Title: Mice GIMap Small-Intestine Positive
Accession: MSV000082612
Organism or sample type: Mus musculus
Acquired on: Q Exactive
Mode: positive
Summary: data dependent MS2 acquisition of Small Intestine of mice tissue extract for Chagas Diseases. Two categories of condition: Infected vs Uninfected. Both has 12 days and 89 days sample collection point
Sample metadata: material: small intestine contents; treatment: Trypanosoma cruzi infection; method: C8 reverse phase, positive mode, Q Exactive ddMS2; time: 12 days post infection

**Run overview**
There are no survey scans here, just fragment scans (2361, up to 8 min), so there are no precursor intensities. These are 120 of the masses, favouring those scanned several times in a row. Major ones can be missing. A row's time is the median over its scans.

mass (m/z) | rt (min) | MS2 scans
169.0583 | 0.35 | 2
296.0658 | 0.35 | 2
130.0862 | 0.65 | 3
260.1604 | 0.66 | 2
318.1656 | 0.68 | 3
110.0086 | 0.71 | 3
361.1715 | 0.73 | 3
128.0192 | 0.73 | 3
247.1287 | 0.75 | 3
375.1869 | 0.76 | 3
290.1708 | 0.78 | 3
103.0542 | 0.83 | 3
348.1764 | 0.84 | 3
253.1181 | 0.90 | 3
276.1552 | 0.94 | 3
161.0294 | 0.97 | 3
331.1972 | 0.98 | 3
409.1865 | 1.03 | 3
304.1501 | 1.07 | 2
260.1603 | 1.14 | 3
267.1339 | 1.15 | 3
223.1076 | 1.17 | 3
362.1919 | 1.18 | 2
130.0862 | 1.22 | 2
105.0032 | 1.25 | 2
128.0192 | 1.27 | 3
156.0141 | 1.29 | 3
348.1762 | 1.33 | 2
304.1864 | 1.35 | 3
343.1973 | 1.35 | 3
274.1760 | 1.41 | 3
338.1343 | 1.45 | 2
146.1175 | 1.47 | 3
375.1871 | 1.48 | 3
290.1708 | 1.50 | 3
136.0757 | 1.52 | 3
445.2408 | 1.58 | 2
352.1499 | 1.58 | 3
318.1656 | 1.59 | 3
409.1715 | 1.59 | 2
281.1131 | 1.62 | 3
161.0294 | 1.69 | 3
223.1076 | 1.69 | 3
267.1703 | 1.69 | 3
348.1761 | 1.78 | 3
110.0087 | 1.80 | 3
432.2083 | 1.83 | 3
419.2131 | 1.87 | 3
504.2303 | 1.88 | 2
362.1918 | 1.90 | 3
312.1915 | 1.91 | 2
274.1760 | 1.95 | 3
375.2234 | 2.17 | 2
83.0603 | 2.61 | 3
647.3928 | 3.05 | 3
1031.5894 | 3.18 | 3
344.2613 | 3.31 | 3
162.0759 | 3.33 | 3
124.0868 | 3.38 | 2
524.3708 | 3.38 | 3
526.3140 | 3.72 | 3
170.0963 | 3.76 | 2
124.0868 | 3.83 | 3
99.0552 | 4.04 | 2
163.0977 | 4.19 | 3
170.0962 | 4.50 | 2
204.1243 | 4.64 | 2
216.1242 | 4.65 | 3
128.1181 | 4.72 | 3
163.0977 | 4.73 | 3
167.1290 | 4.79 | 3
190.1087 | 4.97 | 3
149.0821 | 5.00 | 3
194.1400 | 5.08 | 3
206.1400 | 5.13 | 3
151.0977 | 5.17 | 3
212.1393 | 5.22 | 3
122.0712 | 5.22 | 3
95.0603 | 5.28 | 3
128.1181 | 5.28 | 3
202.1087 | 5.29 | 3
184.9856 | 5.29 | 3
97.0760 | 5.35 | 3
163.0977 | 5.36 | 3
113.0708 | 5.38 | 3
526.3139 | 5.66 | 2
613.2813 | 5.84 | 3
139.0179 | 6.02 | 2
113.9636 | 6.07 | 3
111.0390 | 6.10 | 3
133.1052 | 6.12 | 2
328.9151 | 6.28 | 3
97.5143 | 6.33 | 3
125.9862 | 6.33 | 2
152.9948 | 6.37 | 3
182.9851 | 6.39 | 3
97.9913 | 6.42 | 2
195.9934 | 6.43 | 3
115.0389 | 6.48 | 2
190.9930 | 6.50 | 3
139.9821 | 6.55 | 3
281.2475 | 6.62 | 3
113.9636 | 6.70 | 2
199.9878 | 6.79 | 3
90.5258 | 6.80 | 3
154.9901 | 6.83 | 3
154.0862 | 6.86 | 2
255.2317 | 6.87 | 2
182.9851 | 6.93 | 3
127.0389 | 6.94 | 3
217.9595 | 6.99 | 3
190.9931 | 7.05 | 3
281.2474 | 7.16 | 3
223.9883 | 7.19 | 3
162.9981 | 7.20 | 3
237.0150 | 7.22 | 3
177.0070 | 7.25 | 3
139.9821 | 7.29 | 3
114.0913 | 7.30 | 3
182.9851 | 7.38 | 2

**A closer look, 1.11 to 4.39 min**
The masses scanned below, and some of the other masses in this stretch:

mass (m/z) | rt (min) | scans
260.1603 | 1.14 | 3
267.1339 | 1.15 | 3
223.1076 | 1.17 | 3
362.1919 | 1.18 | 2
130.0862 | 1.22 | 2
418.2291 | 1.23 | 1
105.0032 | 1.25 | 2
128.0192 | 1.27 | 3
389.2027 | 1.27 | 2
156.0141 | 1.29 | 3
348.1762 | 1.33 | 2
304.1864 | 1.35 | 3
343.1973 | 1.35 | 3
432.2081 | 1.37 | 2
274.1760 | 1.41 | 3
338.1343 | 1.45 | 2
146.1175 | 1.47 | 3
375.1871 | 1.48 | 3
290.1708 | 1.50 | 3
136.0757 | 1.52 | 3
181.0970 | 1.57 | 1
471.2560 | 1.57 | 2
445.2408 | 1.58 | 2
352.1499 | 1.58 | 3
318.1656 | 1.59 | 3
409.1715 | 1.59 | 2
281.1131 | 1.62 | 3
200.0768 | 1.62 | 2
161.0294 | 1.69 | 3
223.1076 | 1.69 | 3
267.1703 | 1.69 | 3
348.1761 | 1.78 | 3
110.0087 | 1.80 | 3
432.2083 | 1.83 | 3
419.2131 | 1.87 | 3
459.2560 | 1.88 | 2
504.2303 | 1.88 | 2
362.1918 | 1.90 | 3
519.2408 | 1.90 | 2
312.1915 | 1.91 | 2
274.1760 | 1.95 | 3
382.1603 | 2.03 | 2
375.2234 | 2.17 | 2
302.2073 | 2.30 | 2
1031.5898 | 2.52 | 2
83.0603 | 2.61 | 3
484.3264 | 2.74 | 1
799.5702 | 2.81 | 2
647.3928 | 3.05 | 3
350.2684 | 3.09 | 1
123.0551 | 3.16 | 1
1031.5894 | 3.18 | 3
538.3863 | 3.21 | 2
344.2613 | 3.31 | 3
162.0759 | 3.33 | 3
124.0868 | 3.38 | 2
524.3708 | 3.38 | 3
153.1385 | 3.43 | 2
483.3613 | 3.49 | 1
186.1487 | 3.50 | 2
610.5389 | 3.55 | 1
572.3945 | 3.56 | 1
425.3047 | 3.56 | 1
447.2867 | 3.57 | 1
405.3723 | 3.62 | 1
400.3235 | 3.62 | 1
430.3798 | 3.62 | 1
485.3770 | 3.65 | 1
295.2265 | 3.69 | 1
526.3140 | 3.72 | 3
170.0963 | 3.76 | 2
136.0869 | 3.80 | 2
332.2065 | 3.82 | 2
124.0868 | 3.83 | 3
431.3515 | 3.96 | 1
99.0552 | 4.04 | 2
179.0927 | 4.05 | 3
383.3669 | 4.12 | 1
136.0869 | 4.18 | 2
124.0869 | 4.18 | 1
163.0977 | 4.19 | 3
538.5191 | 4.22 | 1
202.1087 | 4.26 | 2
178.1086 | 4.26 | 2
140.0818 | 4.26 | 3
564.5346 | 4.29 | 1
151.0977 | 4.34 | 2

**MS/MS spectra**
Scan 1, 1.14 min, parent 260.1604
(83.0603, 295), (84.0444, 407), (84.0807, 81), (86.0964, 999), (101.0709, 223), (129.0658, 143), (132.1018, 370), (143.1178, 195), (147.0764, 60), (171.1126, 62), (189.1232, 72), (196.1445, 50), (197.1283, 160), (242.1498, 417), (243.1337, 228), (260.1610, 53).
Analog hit: gamma-Glutamylleucine | CC(C)CC(NC(=O)CCC(N)C(=O)O)C(=O)O | [M+H]+ | delta -0.9840 | +HN -O. Ion C11H22N3O4+, neutral C11H21N3O4. The scaffold is a hypothesis.
Peak formulas, by exact mass: 83.0603: C4H7N2+; 84.0444: C4H6NO+; 86.0964: C5H12N+; 101.0709: C4H9N2O+; 129.0658: C5H9N2O2+; 132.1018: C6H14NO2+; 197.1283: C10H17N2O2+; 242.1498: C11H20N3O3+; 243.1337: C11H19N2O4+; 260.1610: precursor

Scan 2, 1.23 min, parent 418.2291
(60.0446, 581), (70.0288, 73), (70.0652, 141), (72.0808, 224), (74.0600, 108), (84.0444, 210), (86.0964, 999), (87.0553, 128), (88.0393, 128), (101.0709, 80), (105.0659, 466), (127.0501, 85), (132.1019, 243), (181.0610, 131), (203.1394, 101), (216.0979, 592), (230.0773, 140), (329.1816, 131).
Ion C17H32N5O7+, likely [M+H]+ of C17H31N5O7; structure open. Estimated probability 0.98.
Peak formulas, by exact mass: 60.0446: C2H6NO+; 70.0288: C3H4NO+; 70.0652: C4H8N+; 72.0808: C4H10N+; 74.0600: C3H8NO+; 84.0444: C4H6NO+; 86.0964: C5H12N+; 87.0553: C3H7N2O+; 88.0393: C3H6NO2+; 101.0709: C4H9N2O+; 105.0659: C3H9N2O2+; 127.0501: C5H7N2O2+; 132.1019: C6H14NO2+; 181.0610: C8H9N2O3+; 203.1394: C9H19N2O3+; 216.0979: C8H14N3O4+; 230.0773: C8H12N3O5+; 329.1816: C14H25N4O5+
Candidates for C17H31N5O7 [M+H]+, with the chance of each: CC(C)CC(NC(=O)C(CCC(N)=O)NC(=O)C(N)CO)C(=O)NC(C)C(=O)O (in silico), p=0.15; other, p=0.85

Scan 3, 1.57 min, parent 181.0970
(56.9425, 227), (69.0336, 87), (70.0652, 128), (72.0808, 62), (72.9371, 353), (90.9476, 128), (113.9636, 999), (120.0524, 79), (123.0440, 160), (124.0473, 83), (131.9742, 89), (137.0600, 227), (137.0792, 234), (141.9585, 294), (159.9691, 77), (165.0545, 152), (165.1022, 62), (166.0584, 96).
Best ion formula, uncertain: C9H13N2O2+. This spectrum alone may not be enough to confirm it. Some main peaks are unassigned, so the spectrum may be mixed.

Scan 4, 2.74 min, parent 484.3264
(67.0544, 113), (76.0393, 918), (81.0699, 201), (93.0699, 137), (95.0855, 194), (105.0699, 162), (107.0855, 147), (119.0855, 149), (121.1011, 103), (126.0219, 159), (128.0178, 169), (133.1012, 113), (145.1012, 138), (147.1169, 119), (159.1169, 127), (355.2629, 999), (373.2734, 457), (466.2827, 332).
Best ion formula, uncertain: C26H46NO7+. Estimated probability 0.58.
Peak formulas, by exact mass: 67.0544: C5H7+; 76.0393: C2H6NO2+; 81.0699: C6H9+; 93.0699: C7H9+; 95.0855: C7H11+; 105.0699: C8H9+; 107.0855: C8H11+; 119.0855: C9H11+; 121.1011: C9H13+; 133.1012: C10H13+; 145.1012: C11H13+; 147.1169: C11H15+; 159.1169: C12H15+; 355.2629: C24H35O2+; 373.2734: C24H37O3+

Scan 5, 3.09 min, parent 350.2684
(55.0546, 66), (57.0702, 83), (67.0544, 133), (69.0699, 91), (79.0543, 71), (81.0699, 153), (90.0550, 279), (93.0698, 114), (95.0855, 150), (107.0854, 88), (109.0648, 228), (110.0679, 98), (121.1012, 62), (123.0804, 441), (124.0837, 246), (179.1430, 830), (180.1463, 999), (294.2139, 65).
Small ions: 123.0804 C8H11O+, 121.1012 C9H13+, 109.0648 C7H9O+, 107.0854 C8H11+, 95.0855 C7H11+, 93.0698 C7H9+, 90.0550 C3H8NO2+, 81.0699 C6H9+, 79.0543 C6H7+, 69.0699 C5H9+, 67.0544 C5H7+, 57.0702 C4H9+, 55.0546 C4H7+.

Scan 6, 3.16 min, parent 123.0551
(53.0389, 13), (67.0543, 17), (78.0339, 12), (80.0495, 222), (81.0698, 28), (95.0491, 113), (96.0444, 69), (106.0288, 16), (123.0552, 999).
Tentatively Nicotinamide, NC(=O)c1cccnc1 or a related isomer (C6H6N2O, [M+H]+). Estimated probability 0.67. Class: Pyridines and derivatives.
Peak formulas, by exact mass: 53.0389: C4H5+; 67.0543: C5H7+; 78.0339: C5H4N+; 80.0495: C5H6N+; 96.0444: C5H6NO+; 106.0288: C6H4NO+; 123.0552: precursor
Candidates for C6H6N2O [M+H]+, with the chance of each: Nicotinamide, NC(=O)c1cccnc1, p=0.41; other, p=0.59

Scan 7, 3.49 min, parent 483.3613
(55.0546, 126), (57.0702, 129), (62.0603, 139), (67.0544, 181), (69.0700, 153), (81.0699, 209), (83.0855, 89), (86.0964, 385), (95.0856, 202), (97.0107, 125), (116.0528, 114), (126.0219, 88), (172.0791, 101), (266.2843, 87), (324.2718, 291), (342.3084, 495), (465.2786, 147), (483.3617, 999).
Small ions: 95.0856 C7H11+, 86.0964 C5H12N+, 83.0855 C6H11+, 81.0699 C6H9+, 69.0700 C5H9+, 67.0544 C5H7+, 62.0603 C2H8NO+, 57.0702 C4H9+, 55.0546 C4H7+.

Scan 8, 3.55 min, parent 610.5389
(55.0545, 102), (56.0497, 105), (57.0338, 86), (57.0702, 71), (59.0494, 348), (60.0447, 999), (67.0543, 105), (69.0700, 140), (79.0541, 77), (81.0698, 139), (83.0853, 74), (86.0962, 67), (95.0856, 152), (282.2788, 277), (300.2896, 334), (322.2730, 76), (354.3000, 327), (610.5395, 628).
Candidate ion formulas, none certain: C37H72NO5+, score 0.68. Under C37H72NO5+: assigned product ions: 354.3000 C21H40NO3+, 322.2730 C20H36NO2+, 300.2896 C18H38NO2+, 282.2788 C18H36NO+, 95.0856 C7H11+, 83.0853 C6H11+, 81.0698 C6H9+, 79.0541 C6H7+, 69.0700 C5H9+, 67.0543 C5H7+, 59.0494 C3H7O+, 57.0702 C4H9+, 57.0338 C3H5O+, 55.0545 C4H7+.

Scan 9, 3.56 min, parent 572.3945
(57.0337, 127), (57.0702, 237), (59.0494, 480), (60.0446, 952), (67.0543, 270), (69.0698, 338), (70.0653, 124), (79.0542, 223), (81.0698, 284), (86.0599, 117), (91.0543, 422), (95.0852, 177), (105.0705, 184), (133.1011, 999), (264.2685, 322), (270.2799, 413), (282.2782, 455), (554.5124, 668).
Small ions: 133.1011 C10H13+, 95.0852 C7H11+, 91.0543 C7H7+, 86.0599 C4H8NO+, 81.0698 C6H9+, 79.0542 C6H7+, 70.0653 C4H8N+, 69.0698 C5H9+, 67.0543 C5H7+, 60.0446 C2H6NO+, 59.0494 C3H7O+, 57.0702 C4H9+, 57.0337 C3H5O+.

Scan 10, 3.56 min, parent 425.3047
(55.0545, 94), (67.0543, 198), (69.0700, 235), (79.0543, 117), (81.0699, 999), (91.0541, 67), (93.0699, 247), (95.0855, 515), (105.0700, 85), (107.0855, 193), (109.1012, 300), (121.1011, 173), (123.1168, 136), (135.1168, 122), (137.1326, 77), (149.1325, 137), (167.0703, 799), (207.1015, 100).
Tentatively COC1=CC(=O)C(C)=C(CC=C(C)CCC=C(C)CCC=C(C)CCC=C(C)C)C1=O or a related isomer (C28H40O3, [M+H]+). Estimated probability 0.51. Class: Prenol lipids.
Peak formulas, by exact mass: 55.0545: C4H7+; 67.0543: C5H7+; 69.0700: C5H9+; 79.0543: C6H7+; 81.0699: C6H9+; 91.0541: C7H7+; 93.0699: C7H9+; 95.0855: C7H11+; 105.0700: C8H9+; 107.0855: C8H11+; 109.1012: C8H13+; 121.1011: C9H13+; 123.1168: C9H15+; 135.1168: C10H15+; 137.1326: C10H17+; 149.1325: C11H17+; 167.0703: C9H11O3+; 207.1015: C12H15O3+
Candidates for C28H40O3 [M+H]+, with the chance of each: COC1=CC(=O)C(C)=C(CC=C(C)CCC=C(C)CCC=C(C)CCC=C(C)C)C1=O, p=0.45; COC1=CC(=O)C(CC=C(C)CCC=C(C)CCC=C(C)CCC=C(C)C)=C(C)C1=O (in silico), p=0.03; other, p=0.52

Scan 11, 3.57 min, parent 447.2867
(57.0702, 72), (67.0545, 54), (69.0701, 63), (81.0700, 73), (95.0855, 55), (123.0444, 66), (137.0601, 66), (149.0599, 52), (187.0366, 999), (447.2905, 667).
Comes out with scan 10, and the two masses fit one molecule, C28H40O3, as [M+H]+ there and [M+Na]+ here. Going by this scan only: Small ions: 137.0601 C8H9O2+, 123.0444 C7H7O2+, 95.0855 C7H11+, 81.0700 C6H9+, 69.0701 C5H9+, 67.0545 C5H7+, 57.0702 C4H9+.

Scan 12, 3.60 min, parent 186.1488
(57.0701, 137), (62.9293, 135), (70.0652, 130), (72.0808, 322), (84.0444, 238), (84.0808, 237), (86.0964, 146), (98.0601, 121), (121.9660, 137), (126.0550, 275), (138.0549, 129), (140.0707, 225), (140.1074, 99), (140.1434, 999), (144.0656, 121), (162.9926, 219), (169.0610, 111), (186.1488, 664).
Ion C10H20NO2+, likely [M+H]+ of C10H19NO2; structure open. Estimated probability 0.79.
Peak formulas, by exact mass: 57.0701: C4H9+; 70.0652: C4H8N+; 72.0808: C4H10N+; 84.0444: C4H6NO+; 84.0808: C5H10N+; 86.0964: C5H12N+; 98.0601: C5H8NO+; 140.1074: C8H14NO+; 140.1434: C9H18N+; 186.1488: precursor
Candidates for C10H19NO2 [M+H]+, with the chance of each: 3-methyl-2-(pent-4-enylamino)butanoic acid, C=CCCCNC(C(=O)O)C(C)C, p=0.06; 2-(cyclopentylamino)-3-methylbutanoic acid, CC(C)C(NC1CCCC1)C(=O)O, p=0.05; 3-methyl-2-(3-methylbut-2-enylamino)butanoic acid, CC(C)=CCNC(C(=O)O)C(C)C, p=0.04; other, p=0.85

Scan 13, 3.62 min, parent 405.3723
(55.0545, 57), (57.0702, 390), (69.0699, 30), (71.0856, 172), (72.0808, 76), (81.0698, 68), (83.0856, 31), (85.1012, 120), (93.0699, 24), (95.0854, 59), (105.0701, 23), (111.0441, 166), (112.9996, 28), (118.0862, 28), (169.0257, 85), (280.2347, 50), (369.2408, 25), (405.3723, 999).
Tentatively 5-henicosylbenzene-1,3-diol, CCCCCCCCCCCCCCCCCCCCCc1cc(O)cc(O)c1 or a related isomer (C27H48O2, [M+H]+). Estimated probability 0.57. Class: Phenols.
Peak formulas, by exact mass: 55.0545: C4H7+; 57.0702: C4H9+; 69.0699: C5H9+; 71.0856: C5H11+; 81.0698: C6H9+; 83.0856: C6H11+; 85.1012: C6H13+; 93.0699: C7H9+; 95.0854: C7H11+; 105.0701: C8H9+; 111.0441: C6H7O2+; 405.3723: precursor

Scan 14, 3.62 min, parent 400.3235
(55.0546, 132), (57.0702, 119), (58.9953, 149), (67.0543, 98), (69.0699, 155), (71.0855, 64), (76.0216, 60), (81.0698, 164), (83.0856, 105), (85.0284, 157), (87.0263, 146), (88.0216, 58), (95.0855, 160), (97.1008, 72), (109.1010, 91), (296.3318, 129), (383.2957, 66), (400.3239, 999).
Ion C23H46NO2S+, likely [M+H]+ of C23H45NO2S; structure open. Estimated probability 0.83. Class: Carboxylic acids and derivatives.
Peak formulas, by exact mass: 55.0546: C4H7+; 57.0702: C4H9+; 58.9953: C2H3S+; 67.0543: C5H7+; 69.0699: C5H9+; 71.0855: C5H11+; 76.0216: C2H6NS+; 81.0698: C6H9+; 83.0856: C6H11+; 85.0284: C4H5O2+; 87.0263: C4H7S+; 88.0216: C3H6NS+; 95.0855: C7H11+; 97.1008: C7H13+; 109.1010: C8H13+; 296.3318: C20H42N+; 400.3239: precursor
Candidates for C23H45NO2S [M+H]+, with the chance of each: CCCCCCCCCCCCCCCCCCCC1NC(C(=O)O)CS1 (in silico), p=0.19; other, p=0.81

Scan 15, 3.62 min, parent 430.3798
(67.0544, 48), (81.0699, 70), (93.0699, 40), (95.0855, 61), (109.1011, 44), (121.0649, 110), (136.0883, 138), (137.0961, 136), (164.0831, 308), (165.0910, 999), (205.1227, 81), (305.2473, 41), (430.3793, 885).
Small ions: 165.0910 C10H13O2+, 137.0961 C9H13O+, 121.0649 C8H9O+, 95.0855 C7H11+, 81.0699 C6H9+.

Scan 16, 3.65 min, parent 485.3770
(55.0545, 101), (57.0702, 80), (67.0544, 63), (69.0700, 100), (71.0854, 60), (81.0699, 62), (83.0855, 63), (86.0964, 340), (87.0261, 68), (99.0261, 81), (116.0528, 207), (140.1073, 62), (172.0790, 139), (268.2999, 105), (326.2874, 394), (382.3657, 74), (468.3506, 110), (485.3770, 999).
Ion C27H53N2O3S+, likely [M+H]+ of C27H52N2O3S; structure open. Estimated probability 0.95. Class: Carboxylic acids and derivatives.
Peak formulas, by exact mass: 55.0545: C4H7+; 57.0702: C4H9+; 67.0544: C5H7+; 69.0700: C5H9+; 71.0854: C5H11+; 81.0699: C6H9+; 83.0855: C6H11+; 86.0964: C5H12N+; 87.0261: C4H7S+; 99.0261: C5H7S+; 116.0528: C5H10NS+; 140.1073: C8H14NO+; 172.0790: C8H14NOS+; 268.2999: C18H38N+; 326.2874: C20H40NS+; 468.3506: C27H50NO3S+; 485.3770: precursor

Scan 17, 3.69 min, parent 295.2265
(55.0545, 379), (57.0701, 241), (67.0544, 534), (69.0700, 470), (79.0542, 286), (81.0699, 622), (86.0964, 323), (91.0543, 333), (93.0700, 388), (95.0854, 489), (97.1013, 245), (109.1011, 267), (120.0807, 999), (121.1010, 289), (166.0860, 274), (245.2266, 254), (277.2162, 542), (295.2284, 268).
Losses from the precursor: H2O to 277.2162. Small ions: 121.1010 C9H13+, 109.1011 C8H13+, 97.1013 C7H13+, 95.0854 C7H11+, 93.0700 C7H9+, 91.0543 C7H7+, 86.0964 C5H12N+, 81.0699 C6H9+, 79.0542 C6H7+, 69.0700 C5H9+, 67.0544 C5H7+, 57.0701 C4H9+, 55.0545 C4H7+.

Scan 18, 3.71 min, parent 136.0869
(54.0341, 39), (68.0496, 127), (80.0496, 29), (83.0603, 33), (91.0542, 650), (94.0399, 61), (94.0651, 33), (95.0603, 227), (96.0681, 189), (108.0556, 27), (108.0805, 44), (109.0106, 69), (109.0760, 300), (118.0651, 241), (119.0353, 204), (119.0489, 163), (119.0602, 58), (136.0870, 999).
Ion formula C7H10N3+; adduct and structure open.

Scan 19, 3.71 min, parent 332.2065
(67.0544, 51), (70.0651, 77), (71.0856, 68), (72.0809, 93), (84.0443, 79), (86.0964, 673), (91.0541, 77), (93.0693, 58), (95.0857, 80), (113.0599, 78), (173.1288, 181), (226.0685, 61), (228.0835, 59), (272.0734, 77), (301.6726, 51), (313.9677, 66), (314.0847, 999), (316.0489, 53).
Best ion formula, uncertain: C16H30NO6+. A better scan would help confirm this.

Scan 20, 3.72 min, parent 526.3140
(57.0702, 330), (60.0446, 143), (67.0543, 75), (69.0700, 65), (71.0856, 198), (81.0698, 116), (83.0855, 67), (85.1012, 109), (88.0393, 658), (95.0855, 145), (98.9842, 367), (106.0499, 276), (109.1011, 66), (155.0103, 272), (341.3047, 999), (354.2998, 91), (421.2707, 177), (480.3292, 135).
Tentatively the lipid LPS 18:0 (C24H48NO9P, [M+H]+). Estimated probability 0.70.
Peak formulas, by exact mass: 57.0702: C4H9+; 60.0446: C2H6NO+; 67.0543: C5H7+; 69.0700: C5H9+; 71.0856: C5H11+; 81.0698: C6H9+; 83.0855: C6H11+; 85.1012: C6H13+; 88.0393: C3H6NO2+; 95.0855: C7H11+; 98.9842: H4O4P+; 106.0499: C3H8NO3+; 109.1011: C8H13+; 155.0103: C3H8O5P+; 341.3047: C21H41O3+; 354.2998: C21H40NO3+; 421.2707: C21H42O6P+

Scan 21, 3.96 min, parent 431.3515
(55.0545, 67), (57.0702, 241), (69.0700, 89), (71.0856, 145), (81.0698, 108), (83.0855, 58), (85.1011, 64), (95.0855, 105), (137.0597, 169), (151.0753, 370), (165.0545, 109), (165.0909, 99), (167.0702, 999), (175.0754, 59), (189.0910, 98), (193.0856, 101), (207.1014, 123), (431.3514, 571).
Ion formula C28H47O3+; adduct and structure open. Estimated probability 0.99.
Peak formulas, by exact mass: 55.0545: C4H7+; 57.0702: C4H9+; 69.0700: C5H9+; 71.0856: C5H11+; 81.0698: C6H9+; 83.0855: C6H11+; 85.1011: C6H13+; 95.0855: C7H11+; 137.0597: C8H9O2+; 151.0753: C9H11O2+; 165.0545: C9H9O3+; 165.0909: C10H13O2+; 167.0702: C9H11O3+; 175.0754: C11H11O2+; 189.0910: C12H13O2+; 193.0856: C11H13O3+; 207.1014: C12H15O3+; 431.3514: precursor

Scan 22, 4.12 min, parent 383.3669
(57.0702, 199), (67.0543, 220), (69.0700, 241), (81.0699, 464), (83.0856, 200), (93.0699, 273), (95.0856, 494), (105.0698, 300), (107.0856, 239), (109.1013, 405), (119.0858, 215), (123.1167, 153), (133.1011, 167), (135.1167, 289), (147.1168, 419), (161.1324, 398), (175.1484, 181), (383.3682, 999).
Ion formula C28H47+; adduct and structure open. Estimated probability 1.00. Class: Steroids and steroid derivatives.
Peak formulas, by exact mass: 57.0702: C4H9+; 67.0543: C5H7+; 69.0700: C5H9+; 81.0699: C6H9+; 83.0856: C6H11+; 93.0699: C7H9+; 95.0856: C7H11+; 105.0698: C8H9+; 107.0856: C8H11+; 109.1013: C8H13+; 119.0858: C9H11+; 123.1167: C9H15+; 133.1011: C10H13+; 135.1167: C10H15+; 147.1168: C11H15+; 161.1324: C12H17+; 175.1484: C13H19+; 383.3682: precursor

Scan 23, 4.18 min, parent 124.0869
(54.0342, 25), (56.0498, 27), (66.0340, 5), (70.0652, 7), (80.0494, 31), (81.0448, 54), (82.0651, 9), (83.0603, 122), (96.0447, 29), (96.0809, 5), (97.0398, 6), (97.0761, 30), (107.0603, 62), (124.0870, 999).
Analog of 5-methylcytosine (Cc1cnc(=O)[nH]c1N); mass difference -1.9793, +CH2 -O. Ion C6H10N3+, neutral C6H9N3. Treat the relationship as a lead only.
Peak formulas, by exact mass: 54.0342: C3H4N+; 56.0498: C3H6N+; 66.0340: C4H4N+; 80.0494: C5H6N+; 81.0448: C4H5N2+; 83.0603: C4H7N2+; 107.0603: C6H7N2+; 124.0870: precursor

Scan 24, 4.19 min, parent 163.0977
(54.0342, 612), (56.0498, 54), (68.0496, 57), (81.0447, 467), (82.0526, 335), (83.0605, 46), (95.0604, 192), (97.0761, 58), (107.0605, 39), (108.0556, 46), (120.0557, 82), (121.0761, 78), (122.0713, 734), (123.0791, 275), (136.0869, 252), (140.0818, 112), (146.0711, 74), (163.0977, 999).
Ion formula C8H11N4+; adduct and structure open. Estimated probability 1.00.
Peak formulas, by exact mass: 54.0342: C3H4N+; 56.0498: C3H6N+; 68.0496: C4H6N+; 81.0447: C4H5N2+; 83.0605: C4H7N2+; 95.0604: C5H7N2+; 97.0761: C5H9N2+; 107.0605: C6H7N2+; 108.0556: C5H6N3+; 120.0557: C6H6N3+; 121.0761: C7H9N2+; 122.0713: C6H8N3+; 123.0791: C6H9N3+•; 136.0869: C7H10N3+; 146.0711: C8H8N3+; 163.0977: precursor

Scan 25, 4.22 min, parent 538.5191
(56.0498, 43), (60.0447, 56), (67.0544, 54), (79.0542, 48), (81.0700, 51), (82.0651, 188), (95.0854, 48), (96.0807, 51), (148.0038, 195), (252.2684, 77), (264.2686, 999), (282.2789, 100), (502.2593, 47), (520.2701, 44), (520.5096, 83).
Lipid: Cer 18:1;O2/16:0 (C34H67NO3, [M+H]+).
Peak formulas, by exact mass: 56.0498: C3H6N+; 60.0447: C2H6NO+; 67.0544: C5H7+; 79.0542: C6H7+; 81.0700: C6H9+; 82.0651: C5H8N+; 95.0854: C7H11+; 96.0807: C6H10N+; 252.2684: C17H34N+; 264.2686: C18H34N+; 282.2789: C18H36NO+; 520.5096: C34H66NO2+

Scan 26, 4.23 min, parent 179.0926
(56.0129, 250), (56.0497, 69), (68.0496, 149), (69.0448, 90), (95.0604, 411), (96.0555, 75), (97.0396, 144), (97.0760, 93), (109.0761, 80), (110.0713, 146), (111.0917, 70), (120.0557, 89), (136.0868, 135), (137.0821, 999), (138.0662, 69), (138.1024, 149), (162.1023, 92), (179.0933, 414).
Ion formula C8H11N4O+; adduct and structure open. Estimated probability 0.98.
Peak formulas, by exact mass: 56.0129: C2H2NO+; 56.0497: C3H6N+; 68.0496: C4H6N+; 69.0448: C3H5N2+; 95.0604: C5H7N2+; 96.0555: C4H6N3+; 97.0396: C4H5N2O+; 97.0760: C5H9N2+; 109.0761: C6H9N2+; 110.0713: C5H8N3+; 111.0917: C6H11N2+; 120.0557: C6H6N3+; 136.0868: C7H10N3+; 137.0821: C6H9N4+; 138.0662: C6H8N3O+; 179.0933: precursor

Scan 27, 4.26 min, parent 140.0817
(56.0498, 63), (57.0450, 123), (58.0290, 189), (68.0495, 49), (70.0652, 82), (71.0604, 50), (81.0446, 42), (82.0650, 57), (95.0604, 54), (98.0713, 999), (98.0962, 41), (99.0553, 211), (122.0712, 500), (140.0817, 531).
Ion C6H10N3O+, likely [M+H]+ of C6H9N3O; structure open. Estimated probability 0.85.
Peak formulas, by exact mass: 56.0498: C3H6N+; 57.0450: C2H5N2+; 58.0290: C2H4NO+; 68.0495: C4H6N+; 70.0652: C4H8N+; 71.0604: C3H7N2+; 81.0446: C4H5N2+; 82.0650: C5H8N+; 95.0604: C5H7N2+; 98.0713: C4H8N3+; 99.0553: C4H7N2O+; 122.0712: C6H8N3+; 140.0817: precursor

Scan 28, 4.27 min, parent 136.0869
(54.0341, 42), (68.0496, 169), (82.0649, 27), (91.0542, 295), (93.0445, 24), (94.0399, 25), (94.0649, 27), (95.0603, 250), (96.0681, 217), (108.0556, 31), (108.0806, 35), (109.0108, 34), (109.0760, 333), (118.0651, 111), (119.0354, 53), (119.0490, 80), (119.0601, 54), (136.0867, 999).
Ion formula C7H10N3+; adduct and structure open. Estimated probability 1.00.
Peak formulas, by exact mass: 54.0341: C3H4N+; 68.0496: C4H6N+; 82.0649: C5H8N+; 93.0445: C5H5N2+; 94.0399: C4H4N3+; 94.0649: C6H8N+; 95.0603: C5H7N2+; 108.0556: C5H6N3+; 109.0760: C6H9N2+; 119.0601: C7H7N2+; 136.0867: precursor

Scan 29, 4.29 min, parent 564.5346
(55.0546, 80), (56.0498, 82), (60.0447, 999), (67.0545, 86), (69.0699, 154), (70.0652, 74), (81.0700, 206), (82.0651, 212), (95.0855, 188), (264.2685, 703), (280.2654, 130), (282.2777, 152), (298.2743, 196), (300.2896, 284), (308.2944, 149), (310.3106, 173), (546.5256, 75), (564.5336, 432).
ceramide; Cer 18:1;O2/18:1; C36H69NO3; [M+H]+.
Peak formulas, by exact mass: 55.0546: C4H7+; 56.0498: C3H6N+; 60.0447: C2H6NO+; 67.0545: C5H7+; 69.0699: C5H9+; 70.0652: C4H8N+; 81.0700: C6H9+; 82.0651: C5H8N+; 95.0855: C7H11+; 264.2685: C18H34N+; 298.2743: C18H36NO2+; 300.2896: C18H38NO2+; 308.2944: C20H38NO+; 310.3106: C20H40NO+; 546.5256: C36H68NO2+; 564.5336: precursor

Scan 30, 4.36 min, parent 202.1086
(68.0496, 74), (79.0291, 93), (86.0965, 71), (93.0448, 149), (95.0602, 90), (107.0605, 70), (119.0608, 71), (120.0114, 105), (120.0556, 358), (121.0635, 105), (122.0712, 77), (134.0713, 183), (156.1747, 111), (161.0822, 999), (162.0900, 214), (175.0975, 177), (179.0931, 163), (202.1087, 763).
Ion formula C10H12N5+; adduct and structure open. Estimated probability 0.99.
Peak formulas, by exact mass: 68.0496: C4H6N+; 79.0291: C4H3N2+; 93.0448: C5H5N2+; 95.0602: C5H7N2+; 107.0605: C6H7N2+; 119.0608: C7H7N2+; 120.0556: C6H6N3+; 121.0635: C6H7N3+•; 122.0712: C6H8N3+; 134.0713: C7H8N3+; 161.0822: C8H9N4+; 162.0900: C8H10N4+•; 175.0975: C9H11N4+; 202.1087: precursor

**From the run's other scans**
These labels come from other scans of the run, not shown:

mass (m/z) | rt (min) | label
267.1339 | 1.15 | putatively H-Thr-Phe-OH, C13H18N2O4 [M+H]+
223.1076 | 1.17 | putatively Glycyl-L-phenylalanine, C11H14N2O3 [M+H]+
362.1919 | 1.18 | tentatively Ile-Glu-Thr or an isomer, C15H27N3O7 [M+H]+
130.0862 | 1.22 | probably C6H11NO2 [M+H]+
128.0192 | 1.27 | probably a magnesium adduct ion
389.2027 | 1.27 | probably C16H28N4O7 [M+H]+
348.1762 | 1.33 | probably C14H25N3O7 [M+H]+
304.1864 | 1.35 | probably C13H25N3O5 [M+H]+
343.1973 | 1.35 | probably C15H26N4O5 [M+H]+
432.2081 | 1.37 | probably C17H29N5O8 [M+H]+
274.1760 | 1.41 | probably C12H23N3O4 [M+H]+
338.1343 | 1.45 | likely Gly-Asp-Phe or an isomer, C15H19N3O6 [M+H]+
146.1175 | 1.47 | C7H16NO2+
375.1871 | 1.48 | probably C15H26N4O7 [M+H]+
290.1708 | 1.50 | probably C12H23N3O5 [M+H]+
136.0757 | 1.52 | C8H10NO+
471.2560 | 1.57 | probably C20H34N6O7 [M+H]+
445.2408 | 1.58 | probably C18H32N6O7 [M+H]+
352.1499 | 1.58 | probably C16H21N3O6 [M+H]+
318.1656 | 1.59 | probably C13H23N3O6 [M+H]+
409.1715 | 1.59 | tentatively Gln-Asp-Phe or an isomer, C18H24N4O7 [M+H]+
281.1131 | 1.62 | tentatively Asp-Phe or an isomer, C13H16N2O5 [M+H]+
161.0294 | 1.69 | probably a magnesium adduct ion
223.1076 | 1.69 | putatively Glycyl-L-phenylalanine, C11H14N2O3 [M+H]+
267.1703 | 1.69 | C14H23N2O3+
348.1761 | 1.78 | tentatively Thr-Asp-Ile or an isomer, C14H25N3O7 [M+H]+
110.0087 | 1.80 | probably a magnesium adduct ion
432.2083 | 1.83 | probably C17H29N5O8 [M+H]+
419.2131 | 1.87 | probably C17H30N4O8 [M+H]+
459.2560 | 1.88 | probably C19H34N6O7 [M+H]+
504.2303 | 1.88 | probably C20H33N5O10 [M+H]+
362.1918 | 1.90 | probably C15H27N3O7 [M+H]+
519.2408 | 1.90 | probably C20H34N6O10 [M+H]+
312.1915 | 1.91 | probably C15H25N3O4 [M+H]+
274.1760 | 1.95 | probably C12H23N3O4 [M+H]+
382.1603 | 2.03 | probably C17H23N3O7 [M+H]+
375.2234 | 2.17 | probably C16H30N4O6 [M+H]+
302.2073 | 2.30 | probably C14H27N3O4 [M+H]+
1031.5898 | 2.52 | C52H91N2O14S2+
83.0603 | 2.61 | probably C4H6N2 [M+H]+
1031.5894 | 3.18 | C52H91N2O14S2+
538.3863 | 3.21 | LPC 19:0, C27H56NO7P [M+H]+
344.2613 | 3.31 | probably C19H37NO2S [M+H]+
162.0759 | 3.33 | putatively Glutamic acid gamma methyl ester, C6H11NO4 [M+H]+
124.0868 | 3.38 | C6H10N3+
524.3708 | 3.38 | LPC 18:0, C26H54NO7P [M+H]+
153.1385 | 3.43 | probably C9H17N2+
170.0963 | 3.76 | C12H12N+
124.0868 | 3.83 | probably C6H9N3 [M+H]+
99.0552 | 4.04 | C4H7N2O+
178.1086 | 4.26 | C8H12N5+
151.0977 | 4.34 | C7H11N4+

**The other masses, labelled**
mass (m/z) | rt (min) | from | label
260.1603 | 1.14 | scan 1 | probably C11H21N3O4 [M+H]+
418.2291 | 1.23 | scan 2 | probably C17H31N5O7 [M+H]+
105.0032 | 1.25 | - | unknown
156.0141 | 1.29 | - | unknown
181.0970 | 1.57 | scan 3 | tentatively C9H13N2O2+ (the spectrum may be mixed)
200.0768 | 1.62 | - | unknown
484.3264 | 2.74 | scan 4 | tentatively C26H46NO7+
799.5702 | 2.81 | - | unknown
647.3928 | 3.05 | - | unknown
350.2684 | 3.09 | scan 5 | unknown
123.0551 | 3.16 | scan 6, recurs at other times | tentatively Nicotinamide or an isomer, C6H6N2O [M+H]+ (perhaps background, or a peak's tail)
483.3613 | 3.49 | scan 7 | unknown
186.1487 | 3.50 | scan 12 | probably C10H19NO2 [M+H]+
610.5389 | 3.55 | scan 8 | unknown
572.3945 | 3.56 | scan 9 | unknown
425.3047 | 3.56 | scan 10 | tentatively COC1=CC(=O)C(C)=C(CC=C(C)CCC=C(C)CCC=C(C)CCC=C(C)C)C1=O or an isomer, C28H40O3 [M+H]+
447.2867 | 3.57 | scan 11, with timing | probably [M+Na]+ of the molecule that gives 425.3047 (C28H40O3)
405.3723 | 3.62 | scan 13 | tentatively 5-henicosylbenzene-1,3-diol or an isomer, C27H48O2 [M+H]+
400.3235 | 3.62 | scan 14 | probably C23H45NO2S [M+H]+
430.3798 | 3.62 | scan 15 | unknown
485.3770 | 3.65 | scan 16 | probably C27H52N2O3S [M+H]+
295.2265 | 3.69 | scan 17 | unknown
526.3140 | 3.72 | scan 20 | tentatively LPS 18:0, C24H48NO9P [M+H]+
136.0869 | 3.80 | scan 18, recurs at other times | probably C7H10N3+ (perhaps background, or a peak's tail)
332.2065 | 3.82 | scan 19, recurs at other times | tentatively C16H30NO6+ (perhaps background, or a peak's tail)
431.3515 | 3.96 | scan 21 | C28H47O3+
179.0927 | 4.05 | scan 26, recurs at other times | C8H11N4O+ (perhaps background, or a peak's tail)
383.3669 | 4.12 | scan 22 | C28H47+
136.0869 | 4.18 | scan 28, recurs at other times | C7H10N3+ (perhaps background, or a peak's tail)
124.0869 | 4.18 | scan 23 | C6H10N3+
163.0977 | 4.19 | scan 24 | C8H11N4+
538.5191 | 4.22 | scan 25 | Cer 18:1;O2/16:0, C34H67NO3 [M+H]+
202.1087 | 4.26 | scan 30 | C10H12N5+
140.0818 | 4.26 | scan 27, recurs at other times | probably C6H9N3O [M+H]+ (perhaps background, or a peak's tail)
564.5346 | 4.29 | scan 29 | Cer 18:1;O2/18:1, C36H69NO3 [M+H]+

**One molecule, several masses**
- At 3.56 min, 2 masses probably come from one molecule, tentatively COC1=CC(=O)C(C)=C(CC=C(C)CCC=C(C)CCC=C(C)CCC=C(C)C)C1=O or an isomer (C28H40O3): 425.3047 [M+H]+ and 447.2867 [M+Na]+.